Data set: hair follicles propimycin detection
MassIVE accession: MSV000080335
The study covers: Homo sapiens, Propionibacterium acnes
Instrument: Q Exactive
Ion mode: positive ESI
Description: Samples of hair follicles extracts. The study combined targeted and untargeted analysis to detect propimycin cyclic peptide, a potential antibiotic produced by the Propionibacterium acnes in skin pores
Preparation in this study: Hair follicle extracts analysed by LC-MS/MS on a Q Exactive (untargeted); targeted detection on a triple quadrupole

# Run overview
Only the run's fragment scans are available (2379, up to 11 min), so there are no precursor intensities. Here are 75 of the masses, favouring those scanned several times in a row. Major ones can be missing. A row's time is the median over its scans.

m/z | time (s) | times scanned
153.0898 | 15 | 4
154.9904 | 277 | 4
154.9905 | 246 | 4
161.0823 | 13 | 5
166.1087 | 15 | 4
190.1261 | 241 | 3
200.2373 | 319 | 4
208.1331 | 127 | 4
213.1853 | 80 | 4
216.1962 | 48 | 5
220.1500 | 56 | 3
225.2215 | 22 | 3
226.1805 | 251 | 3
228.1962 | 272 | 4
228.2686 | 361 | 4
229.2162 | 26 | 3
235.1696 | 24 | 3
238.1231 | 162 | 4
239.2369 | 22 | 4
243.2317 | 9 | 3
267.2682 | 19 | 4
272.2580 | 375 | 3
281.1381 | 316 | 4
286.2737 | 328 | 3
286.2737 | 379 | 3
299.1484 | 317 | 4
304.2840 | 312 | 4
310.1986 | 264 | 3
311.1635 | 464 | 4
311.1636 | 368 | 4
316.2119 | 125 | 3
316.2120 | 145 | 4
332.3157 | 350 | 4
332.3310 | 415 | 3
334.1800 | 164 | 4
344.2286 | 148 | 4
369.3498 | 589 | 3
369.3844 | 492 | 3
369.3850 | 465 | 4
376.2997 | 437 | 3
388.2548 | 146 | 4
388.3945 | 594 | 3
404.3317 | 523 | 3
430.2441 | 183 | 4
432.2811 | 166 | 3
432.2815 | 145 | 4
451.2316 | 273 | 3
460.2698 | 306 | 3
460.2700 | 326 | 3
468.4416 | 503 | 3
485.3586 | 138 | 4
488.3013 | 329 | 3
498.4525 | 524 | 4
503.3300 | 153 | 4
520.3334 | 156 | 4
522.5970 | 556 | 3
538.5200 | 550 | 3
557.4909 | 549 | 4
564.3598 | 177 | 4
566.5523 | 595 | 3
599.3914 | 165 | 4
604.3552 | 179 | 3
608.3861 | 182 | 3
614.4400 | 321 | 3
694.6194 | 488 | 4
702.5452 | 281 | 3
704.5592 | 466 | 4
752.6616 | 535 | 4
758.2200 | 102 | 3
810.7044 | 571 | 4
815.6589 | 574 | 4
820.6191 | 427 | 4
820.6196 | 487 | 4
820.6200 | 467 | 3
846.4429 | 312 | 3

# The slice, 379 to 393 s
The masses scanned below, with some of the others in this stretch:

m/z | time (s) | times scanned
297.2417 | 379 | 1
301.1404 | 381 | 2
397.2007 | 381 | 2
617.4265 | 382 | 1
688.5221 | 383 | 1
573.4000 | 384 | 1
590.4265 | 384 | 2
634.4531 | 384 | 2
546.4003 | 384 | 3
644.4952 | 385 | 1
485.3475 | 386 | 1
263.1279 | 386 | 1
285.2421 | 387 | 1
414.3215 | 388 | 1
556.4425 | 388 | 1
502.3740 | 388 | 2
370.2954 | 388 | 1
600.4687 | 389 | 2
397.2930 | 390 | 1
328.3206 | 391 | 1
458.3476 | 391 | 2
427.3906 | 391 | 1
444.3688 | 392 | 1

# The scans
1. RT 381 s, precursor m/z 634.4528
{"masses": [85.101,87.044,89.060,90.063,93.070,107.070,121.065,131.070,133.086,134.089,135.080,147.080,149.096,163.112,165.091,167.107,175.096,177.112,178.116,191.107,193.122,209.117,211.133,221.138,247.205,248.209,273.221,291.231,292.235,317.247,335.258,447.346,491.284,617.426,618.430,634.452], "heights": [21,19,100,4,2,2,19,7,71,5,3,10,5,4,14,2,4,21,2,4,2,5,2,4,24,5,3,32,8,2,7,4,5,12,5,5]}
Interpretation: [M+NH4]+, C33H60O10, CCCCCCCCCc1ccc(OCCOCCOCCOCCOCCOCCOCCOCCOCCO)cc1, Nonoxynol-9 [level 2]. (Phenol ethers).
Assigned peaks: 85.101: C6H13+ from *CCCCCC; 87.044: C4H7O2+; 89.060: C4H9O2+ from *CCOCCO; 93.070: C7H9+; 107.070: C4H11O3+ from *OCCOCCO; 121.065: C8H9O+; 131.070: C6H11O3+; 133.086: C6H13O3+ from *CCOCCOCCO; 135.080: C9H11O+; 147.080: C10H11O+; 149.096: C10H13O+; 163.112: C11H15O+; 165.091: C10H13O2+; 175.096: C8H15O4+; 177.112: C8H17O4+ from *CCOCCOCCOCCO; 191.107: C12H15O2+; 193.122: C12H17O2+; 209.117: C12H17O3+; 211.133: C12H19O3+; 221.138: C10H21O5+ from *CCOCCOCCOCCOCCO; 247.205: C17H27O+ from *CCOc1ccc(CCCCCCCCC)cc1; 273.221: C19H29O+; 291.231: C19H31O2+ from *CCOCCOc1ccc(CCCCCCCCC)cc1; 335.258: C21H35O3+ from *CCOCCOCCOc1ccc(CCCCCCCCC)cc1; 491.284: C24H43O10+ from *c1ccc(OCCOCCOCCOCCOCCOCCOCCOCCOCCO)cc1; 617.426: C33H61O10+ loss of NH3; 634.452: C33H64NO10+ precursor

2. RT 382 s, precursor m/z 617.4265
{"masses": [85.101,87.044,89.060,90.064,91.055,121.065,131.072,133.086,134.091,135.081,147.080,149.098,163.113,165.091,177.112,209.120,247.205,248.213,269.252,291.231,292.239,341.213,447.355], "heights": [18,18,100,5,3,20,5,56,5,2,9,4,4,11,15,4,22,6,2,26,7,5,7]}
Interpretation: Appears at about the same time as scan 1, and the two masses fit one molecule, C33H60O10, as [M+NH4]+ there and [M+H]+ here. [M+H]+ of C33H60O10, probably Nonoxynol-9, CCCCCCCCCc1ccc(OCCOCCOCCOCCOCCOCCOCCOCCOCCO)cc1. (p = 0.73). Likely class: Phenol ethers.
Ranked candidates for C33H60O10 [M+H]+: Nonoxynol-9, CCCCCCCCCc1ccc(OCCOCCOCCOCCOCCOCCOCCOCCOCCO)cc1, p=73%; CCC(C)CC(C)(CC)c1ccc(OCCOCCOCCOCCOCCOCCOCCOCCOCCO)cc1, p=4%; not listed, p=23%
Assigned peaks: 85.101: C6H13+ from *CCCCCC; 87.044: C4H7O2+; 89.060: C4H9O2+ from *CCOCCO; 121.065: C8H9O+; 133.086: C6H13O3+ from *CCOCCOCCO; 147.080: C10H11O+; 165.091: C10H13O2+; 177.112: C8H17O4+ from *CCOCCOCCOCCO; 247.205: C17H27O+ from *CCOc1ccc(CCCCCCCCC)cc1; 291.231: C19H31O2+ from *CCOCCOc1ccc(CCCCCCCCC)cc1

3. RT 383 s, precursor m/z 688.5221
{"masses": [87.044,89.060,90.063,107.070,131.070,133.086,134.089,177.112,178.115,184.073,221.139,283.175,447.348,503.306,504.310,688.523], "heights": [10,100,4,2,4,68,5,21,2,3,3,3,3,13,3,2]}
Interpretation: Likely formula C34H70O12 ([M+NH4]+, ion C34H74NO12+). (p = 0.89).
Ranked candidates for C34H70O12 [M+NH4]+: CCCCCCCCCCCCOCCOCCOCCOCCOCCOCCOCCOCCOCCOCCOCCO, p=36%; CCCCCCCCCCC(C)OCCOCCOCCOCCOCCOCCOCCOCCOCCOCCOCCO (in silico), p=4%; not listed, p=60%
Assigned peaks: 87.044: C4H7O2+; 89.060: C4H9O2+; 133.086: C6H13O3+; 177.112: C8H17O4+; 503.306: C22H47O12+; 688.523: C34H74NO12+ precursor

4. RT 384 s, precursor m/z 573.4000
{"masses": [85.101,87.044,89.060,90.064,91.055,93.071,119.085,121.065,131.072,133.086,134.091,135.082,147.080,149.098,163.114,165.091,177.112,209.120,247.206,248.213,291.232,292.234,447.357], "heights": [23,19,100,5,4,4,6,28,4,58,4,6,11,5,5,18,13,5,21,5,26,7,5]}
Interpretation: [M+H]+ of C31H56O9; a weak lead is CCCCCCCCCc1ccc(OCCOCCOCCOCCOCCOCCOCCOCCO)cc1 or something close to it. (p = 0.52). Likely class: Phenol ethers.
Ranked candidates for C31H56O9 [M+H]+: CCCCCCCCCc1ccc(OCCOCCOCCOCCOCCOCCOCCOCCO)cc1, p=25%; CCCCCCC(C)(C)c1ccc(OCCOCCOCCOCCOCCOCCOCCOCCO)cc1, p=6%; CCC(C)CCC(CC)c1ccc(OCCOCCOCCOCCOCCOCCOCCOCCO)cc1, p=3%; not listed, p=66%
Assigned peaks: 85.101: C6H13+; 87.044: C4H7O2+; 91.055: C7H7+; 93.071: C7H9+; 119.085: C9H11+; 121.065: C8H9O+; 147.080: C10H11O+; 165.091: C10H13O2+; 247.206: C17H27O+; 291.232: C19H31O2+

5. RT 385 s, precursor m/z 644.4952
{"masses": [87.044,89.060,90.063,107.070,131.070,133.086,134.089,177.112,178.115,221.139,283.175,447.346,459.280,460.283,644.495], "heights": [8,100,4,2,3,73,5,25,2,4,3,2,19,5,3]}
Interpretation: Likely formula C32H66O11 ([M+NH4]+, ion C32H70NO11+). (p = 0.90). Likely class: Organooxygen compounds.
Ranked candidates for C32H66O11 [M+NH4]+: CCCCCCCCCCCCOCCOCCOCCOCCOCCOCCOCCOCCOCCOCCO, p=37%; CC(C)CC(C)CC(CC(C)C)OCCOCCOCCOCCOCCOCCOCCOCCOCCOCCO, p=6%; CCCCCCCCCCC(C)OCCOCCOCCOCCOCCOCCOCCOCCOCCOCCO (in silico), p=4%; not listed, p=53%
Assigned peaks: 87.044: C4H7O2+; 89.060: C4H9O2+; 133.086: C6H13O3+; 177.112: C8H17O4+; 221.139: C10H21O5+; 459.280: C20H43O11+; 644.495: C32H70NO11+ precursor

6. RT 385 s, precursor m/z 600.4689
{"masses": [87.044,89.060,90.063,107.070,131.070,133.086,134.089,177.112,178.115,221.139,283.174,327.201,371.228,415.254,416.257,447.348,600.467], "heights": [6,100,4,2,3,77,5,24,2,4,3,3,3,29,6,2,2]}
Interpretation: [M+NH4]+ of C30H62O10; probably Polidocanol, CCCCCCCCCCCCOCCOCCOCCOCCOCCOCCOCCOCCOCCO or a near isomer. (p = 0.72). Likely class: Organooxygen compounds.
Assigned peaks: 87.044: C4H7O2+; 89.060: C4H9O2+; 133.086: C6H13O3+; 177.112: C8H17O4+; 221.139: C10H21O5+; 415.254: C18H39O10+; 600.467: C30H66NO10+ precursor

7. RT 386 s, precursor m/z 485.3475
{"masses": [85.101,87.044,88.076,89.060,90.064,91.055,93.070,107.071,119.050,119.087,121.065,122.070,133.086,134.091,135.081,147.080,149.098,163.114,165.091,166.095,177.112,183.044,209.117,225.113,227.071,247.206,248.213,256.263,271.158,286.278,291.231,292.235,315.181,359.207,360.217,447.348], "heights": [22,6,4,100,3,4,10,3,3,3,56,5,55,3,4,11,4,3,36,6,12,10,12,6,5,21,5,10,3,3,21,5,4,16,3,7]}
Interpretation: [M+H]+ of C27H48O7; a weak lead is CCCCCCCCCc1ccc(OCCOCCOCCOCCOCCOCCO)cc1 or something close to it. (p = 0.51).
Ranked candidates for C27H48O7 [M+H]+: CCCCCCCCCc1ccc(OCCOCCOCCOCCOCCOCCO)cc1, p=12%; CCCCCCC(C)(C)c1ccc(OCCOCCOCCOCCOCCOCCO)cc1, p=12%; not listed, p=76%
Assigned peaks: 85.101: C6H13+; 87.044: C4H7O2+; 93.070: C7H9+; 121.065: C8H9O+; 135.081: C9H11O+; 147.080: C10H11O+; 165.091: C10H13O2+; 183.044: C12H7O2+; 209.117: C12H17O3+; 225.113: C12H17O4+; 247.206: C17H27O+; 291.231: C19H31O2+; 315.181: C16H27O6+; 359.207: C18H31O7+

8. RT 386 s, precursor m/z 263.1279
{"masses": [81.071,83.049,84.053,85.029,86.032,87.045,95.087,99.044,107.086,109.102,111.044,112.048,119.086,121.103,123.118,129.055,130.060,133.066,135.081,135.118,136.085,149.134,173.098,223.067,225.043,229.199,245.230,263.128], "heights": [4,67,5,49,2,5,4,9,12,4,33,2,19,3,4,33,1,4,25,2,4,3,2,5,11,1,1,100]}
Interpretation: Ion formula C15H19O4+; adduct and structure open. (p = 0.99).
Assigned peaks: 81.071: C6H9+; 83.049: C5H7O+; 85.029: C4H5O2+; 87.045: C4H7O2+; 95.087: C7H11+; 99.044: C5H7O2+; 107.086: C8H11+; 109.102: C8H13+; 111.044: C6H7O2+; 119.086: C9H11+; 129.055: C6H9O3+; 135.081: C9H11O+; 263.128: C15H19O4+ precursor

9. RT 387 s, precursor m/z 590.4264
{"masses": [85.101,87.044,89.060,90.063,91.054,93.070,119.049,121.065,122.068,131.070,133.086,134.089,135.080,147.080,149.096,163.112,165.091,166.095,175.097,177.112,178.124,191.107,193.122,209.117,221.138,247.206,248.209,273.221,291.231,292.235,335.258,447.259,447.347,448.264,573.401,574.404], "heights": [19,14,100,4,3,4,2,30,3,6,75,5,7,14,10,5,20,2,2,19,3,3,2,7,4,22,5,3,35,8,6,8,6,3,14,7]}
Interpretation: Comes out with scan 4, and the two masses fit one molecule, C31H56O9, as [M+H]+ there and [M+NH4]+ here. [M+NH4]+ of C31H56O9; a weak lead is CCCCCCCCCc1ccc(OCCOCCOCCOCCOCCOCCOCCOCCO)cc1 or something close to it. (p = 0.52). Likely class: Phenol ethers.
Ranked candidates for C31H56O9 [M+NH4]+: CCCCCCCCCc1ccc(OCCOCCOCCOCCOCCOCCOCCOCCO)cc1, p=30%; CCCCCCC(C)(C)c1ccc(OCCOCCOCCOCCOCCOCCOCCOCCO)cc1, p=20%; not listed, p=50%
Assigned peaks: 85.101: C6H13+; 87.044: C4H7O2+; 121.065: C8H9O+; 131.070: C6H11O3+; 135.080: C9H11O+; 147.080: C10H11O+; 149.096: C10H13O+; 163.112: C11H15O+; 165.091: C10H13O2+; 209.117: C12H17O3+; 247.206: C17H27O+; 291.231: C19H31O2+; 447.259: C22H39O9+; 447.347: C28H47O4+; 573.401: C31H57O9+ loss of NH3

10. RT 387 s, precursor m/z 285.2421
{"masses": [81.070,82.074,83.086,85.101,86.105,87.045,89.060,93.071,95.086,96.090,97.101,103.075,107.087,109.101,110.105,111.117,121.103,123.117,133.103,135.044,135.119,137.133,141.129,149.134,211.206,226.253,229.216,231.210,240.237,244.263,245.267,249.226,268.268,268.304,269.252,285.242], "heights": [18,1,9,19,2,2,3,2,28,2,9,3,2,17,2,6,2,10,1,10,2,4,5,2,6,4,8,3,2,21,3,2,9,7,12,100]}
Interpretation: A weak lead: MG 14:0, C17H34O4, [M+H-H2O]+. (p = 0.65).
Assigned peaks: 81.070: C6H9+; 83.086: C6H11+; 85.101: C6H13+; 87.045: C4H7O2+; 93.071: C7H9+; 95.086: C7H11+; 97.101: C7H13+; 103.075: C5H11O2+; 109.101: C8H13+; 111.117: C8H15+; 123.117: C9H15+; 137.133: C10H17+; 211.206: C14H27O+ loss of C3H6O2; 229.216: C14H29O2+ loss of C3H4O; 231.210: C17H27+ loss of 3 H2O; 285.242: C17H33O3+ precursor

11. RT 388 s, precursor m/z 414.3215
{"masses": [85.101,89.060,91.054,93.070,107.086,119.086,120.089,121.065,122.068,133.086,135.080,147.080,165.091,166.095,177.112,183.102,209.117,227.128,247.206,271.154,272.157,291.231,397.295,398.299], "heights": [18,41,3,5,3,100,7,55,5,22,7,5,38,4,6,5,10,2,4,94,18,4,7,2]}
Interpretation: [M+NH4]+ of C23H40O5; a weak lead is nonoxynol 4, CCCCCCCCCc1ccc(OCCOCCOCCOCCO)cc1 or something close to it. (p = 0.50).
Ranked candidates for C23H40O5 [M+NH4]+: nonoxynol 4, CCCCCCCCCc1ccc(OCCOCCOCCOCCO)cc1, p=8%; CCCCCCC(C)(C)c1ccc(OCCOCCOCCOCCO)cc1, p=5%; not listed, p=87%
Assigned peaks: 85.101: C6H13+; 93.070: C7H9+; 119.086: C9H11+; 121.065: C8H9O+; 135.080: C9H11O+; 147.080: C10H11O+; 165.091: C10H13O2+; 183.102: C10H15O3+; 209.117: C12H17O3+; 271.154: C14H23O5+; 397.295: C23H41O5+ loss of NH3

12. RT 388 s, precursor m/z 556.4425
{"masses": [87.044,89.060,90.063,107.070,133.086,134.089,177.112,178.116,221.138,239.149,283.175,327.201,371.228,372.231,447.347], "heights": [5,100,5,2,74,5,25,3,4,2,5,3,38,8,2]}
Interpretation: [M+NH4]+ of C28H58O9; probably Octaethylene glycol monododecyl ether, CCCCCCCCCCCCOCCOCCOCCOCCOCCOCCOCCOCCO or a near isomer. (p = 0.74).
Assigned peaks: 87.044: C4H7O2+; 89.060: C4H9O2+; 133.086: C6H13O3+; 177.112: C8H17O4+; 283.175: C12H27O7+; 371.228: C16H35O9+

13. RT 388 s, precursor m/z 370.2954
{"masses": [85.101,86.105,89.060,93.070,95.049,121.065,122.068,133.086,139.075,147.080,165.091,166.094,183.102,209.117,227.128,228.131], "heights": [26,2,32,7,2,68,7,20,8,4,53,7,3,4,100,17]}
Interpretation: Likely formula C21H36O4 ([M+NH4]+, ion C21H40NO4+). (p = 0.99). Likely class: Phenol ethers.
Ranked candidates for C21H36O4 [M+NH4]+: CCCCCCC(C)(C)c1ccc(OCCOCCOCCO)cc1, p=29%; not listed, p=71%
Assigned peaks: 85.101: C6H13+; 93.070: C7H9+; 121.065: C8H9O+; 139.075: C8H11O2+; 165.091: C10H13O2+; 227.128: C12H19O4+

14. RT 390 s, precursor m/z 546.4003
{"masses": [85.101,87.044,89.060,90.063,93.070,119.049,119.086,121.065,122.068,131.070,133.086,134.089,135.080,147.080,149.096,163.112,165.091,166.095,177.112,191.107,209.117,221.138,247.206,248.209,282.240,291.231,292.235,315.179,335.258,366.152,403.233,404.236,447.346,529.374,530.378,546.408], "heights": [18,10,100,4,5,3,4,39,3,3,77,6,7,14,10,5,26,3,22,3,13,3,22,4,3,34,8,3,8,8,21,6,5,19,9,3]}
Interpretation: [M+NH4]+ of C29H52O8; a weak lead is CCCCCCCCCc1ccc(OCCOCCOCCOCCOCCOCCOCCO)cc1 or something close to it. (p = 0.52). Likely class: Benzene and substituted derivatives.
Ranked candidates for C29H52O8 [M+NH4]+: CCCCCCCCCc1ccc(OCCOCCOCCOCCOCCOCCOCCO)cc1, p=22%; CCCCCCC(C)(C)c1ccc(OCCOCCOCCOCCOCCOCCOCCO)cc1, p=18%; not listed, p=60%
Assigned peaks: 85.101: C6H13+; 87.044: C4H7O2+; 93.070: C7H9+; 121.065: C8H9O+; 135.080: C9H11O+; 147.080: C10H11O+; 149.096: C10H13O+; 163.112: C11H15O+; 165.091: C10H13O2+; 209.117: C12H17O3+; 247.206: C17H27O+; 291.231: C19H31O2+; 403.233: C20H35O8+; 447.346: C28H47O4+; 529.374: C29H53O8+ loss of NH3

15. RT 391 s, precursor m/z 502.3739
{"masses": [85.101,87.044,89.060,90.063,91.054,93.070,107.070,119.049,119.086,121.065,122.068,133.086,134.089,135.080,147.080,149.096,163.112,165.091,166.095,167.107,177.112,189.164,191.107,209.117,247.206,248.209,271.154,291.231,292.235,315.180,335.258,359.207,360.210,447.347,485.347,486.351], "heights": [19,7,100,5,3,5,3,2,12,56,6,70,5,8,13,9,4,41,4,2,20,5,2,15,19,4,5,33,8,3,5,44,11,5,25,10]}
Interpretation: Elutes with scan 7, and the two masses fit one molecule, C27H48O7, as [M+H]+ there and [M+NH4]+ here. That would make the ion C27H52NO7+.
Ranked candidates for C27H48O7 [M+NH4]+: CCCCCCC(C)(C)c1ccc(OCCOCCOCCOCCOCCOCCO)cc1, p=21%; CCCCCCCCCc1ccc(OCCOCCOCCOCCOCCOCCO)cc1, p=14%; not listed, p=65%
Assigned peaks: 85.101: C6H13+; 87.044: C4H7O2+; 93.070: C7H9+; 119.086: C9H11+; 121.065: C8H9O+; 135.080: C9H11O+; 147.080: C10H11O+; 149.096: C10H13O+; 165.091: C10H13O2+; 189.164: C14H21+; 209.117: C12H17O3+; 247.206: C17H27O+; 271.154: C14H23O5+; 359.207: C18H31O7+; 485.347: C27H49O7+ loss of NH3

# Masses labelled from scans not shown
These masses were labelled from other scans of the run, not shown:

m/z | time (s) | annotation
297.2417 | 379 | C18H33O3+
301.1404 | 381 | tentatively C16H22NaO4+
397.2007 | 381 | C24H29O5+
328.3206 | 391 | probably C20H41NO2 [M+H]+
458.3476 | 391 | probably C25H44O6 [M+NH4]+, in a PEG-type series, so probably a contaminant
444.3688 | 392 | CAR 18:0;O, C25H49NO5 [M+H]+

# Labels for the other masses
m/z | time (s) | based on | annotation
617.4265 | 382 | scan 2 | likely Nonoxynol-9, C33H60O10 [M+H]+, usually a lab contaminant
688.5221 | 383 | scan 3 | probably C34H70O12 [M+NH4]+, in a PEG-type series, so probably a contaminant
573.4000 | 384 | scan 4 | tentatively CCCCCCCCCc1ccc(OCCOCCOCCOCCOCCOCCOCCOCCO)cc1 or an isomer, C31H56O9 [M+H]+, usually a lab contaminant
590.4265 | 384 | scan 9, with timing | probably [M+NH4]+ of the molecule that gives 573.4000 (tentatively CCCCCCCCCc1ccc(OCCOCCOCCOCCOCCOCCOCCOCCO)cc1 or an isomer), usually a lab contaminant
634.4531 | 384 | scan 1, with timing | probably [M+NH4]+ of the molecule that gives 617.4265 (likely Nonoxynol-9), usually a lab contaminant
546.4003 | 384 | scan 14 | tentatively CCCCCCCCCc1ccc(OCCOCCOCCOCCOCCOCCOCCO)cc1 or an isomer, C29H52O8 [M+NH4]+, usually a lab contaminant
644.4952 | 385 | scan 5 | probably C32H66O11 [M+NH4]+, in a PEG-type series, so probably a contaminant
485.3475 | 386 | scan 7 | tentatively CCCCCCCCCc1ccc(OCCOCCOCCOCCOCCOCCO)cc1 or an isomer, C27H48O7 [M+H]+, usually a lab contaminant
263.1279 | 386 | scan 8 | C15H19O4+
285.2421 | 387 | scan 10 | tentatively MG 14:0, C17H34O4 [M+H-H2O]+
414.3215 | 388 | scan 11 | tentatively nonoxynol 4 or an isomer, C23H40O5 [M+NH4]+, usually a lab contaminant
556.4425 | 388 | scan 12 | likely Octaethylene glycol monododecyl ether or an isomer, C28H58O9 [M+NH4]+, usually a lab contaminant
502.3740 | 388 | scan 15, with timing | probably [M+NH4]+ of the molecule that gives 485.3475 (tentatively CCCCCCCCCc1ccc(OCCOCCOCCOCCOCCOCCO)cc1 or an isomer), usually a lab contaminant
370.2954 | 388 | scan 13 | probably C21H36O4 [M+NH4]+, in a PEG-type series, so probably a contaminant
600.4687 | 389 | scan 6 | likely Polidocanol or an isomer, C30H62O10 [M+NH4]+, usually a lab contaminant
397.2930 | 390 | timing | probably [M+H]+ of the molecule that gives 414.3215 (tentatively nonoxynol 4 or an isomer), usually a lab contaminant
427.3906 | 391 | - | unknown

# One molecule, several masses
- At 382 s, 2 masses probably come from one molecule, likely Nonoxynol-9 (C33H60O10), usually a lab contaminant: 617.4265 [M+H]+ and 634.4531 [M+NH4]+.
- At 384 s, 2 masses probably come from one molecule, tentatively CCCCCCCCCc1ccc(OCCOCCOCCOCCOCCOCCOCCOCCO)cc1 or an isomer (C31H56O9), usually a lab contaminant: 573.4000 [M+H]+ and 590.4265 [M+NH4]+.
- At 386 s, 2 masses probably come from one molecule, tentatively CCCCCCCCCc1ccc(OCCOCCOCCOCCOCCOCCO)cc1 or an isomer (C27H48O7), usually a lab contaminant: 485.3475 [M+H]+ and 502.3740 [M+NH4]+.
- At 388 s, 2 masses probably come from one molecule, tentatively nonoxynol 4 or an isomer (C23H40O5), usually a lab contaminant: 414.3215 [M+NH4]+ and 397.2930 [M+H]+.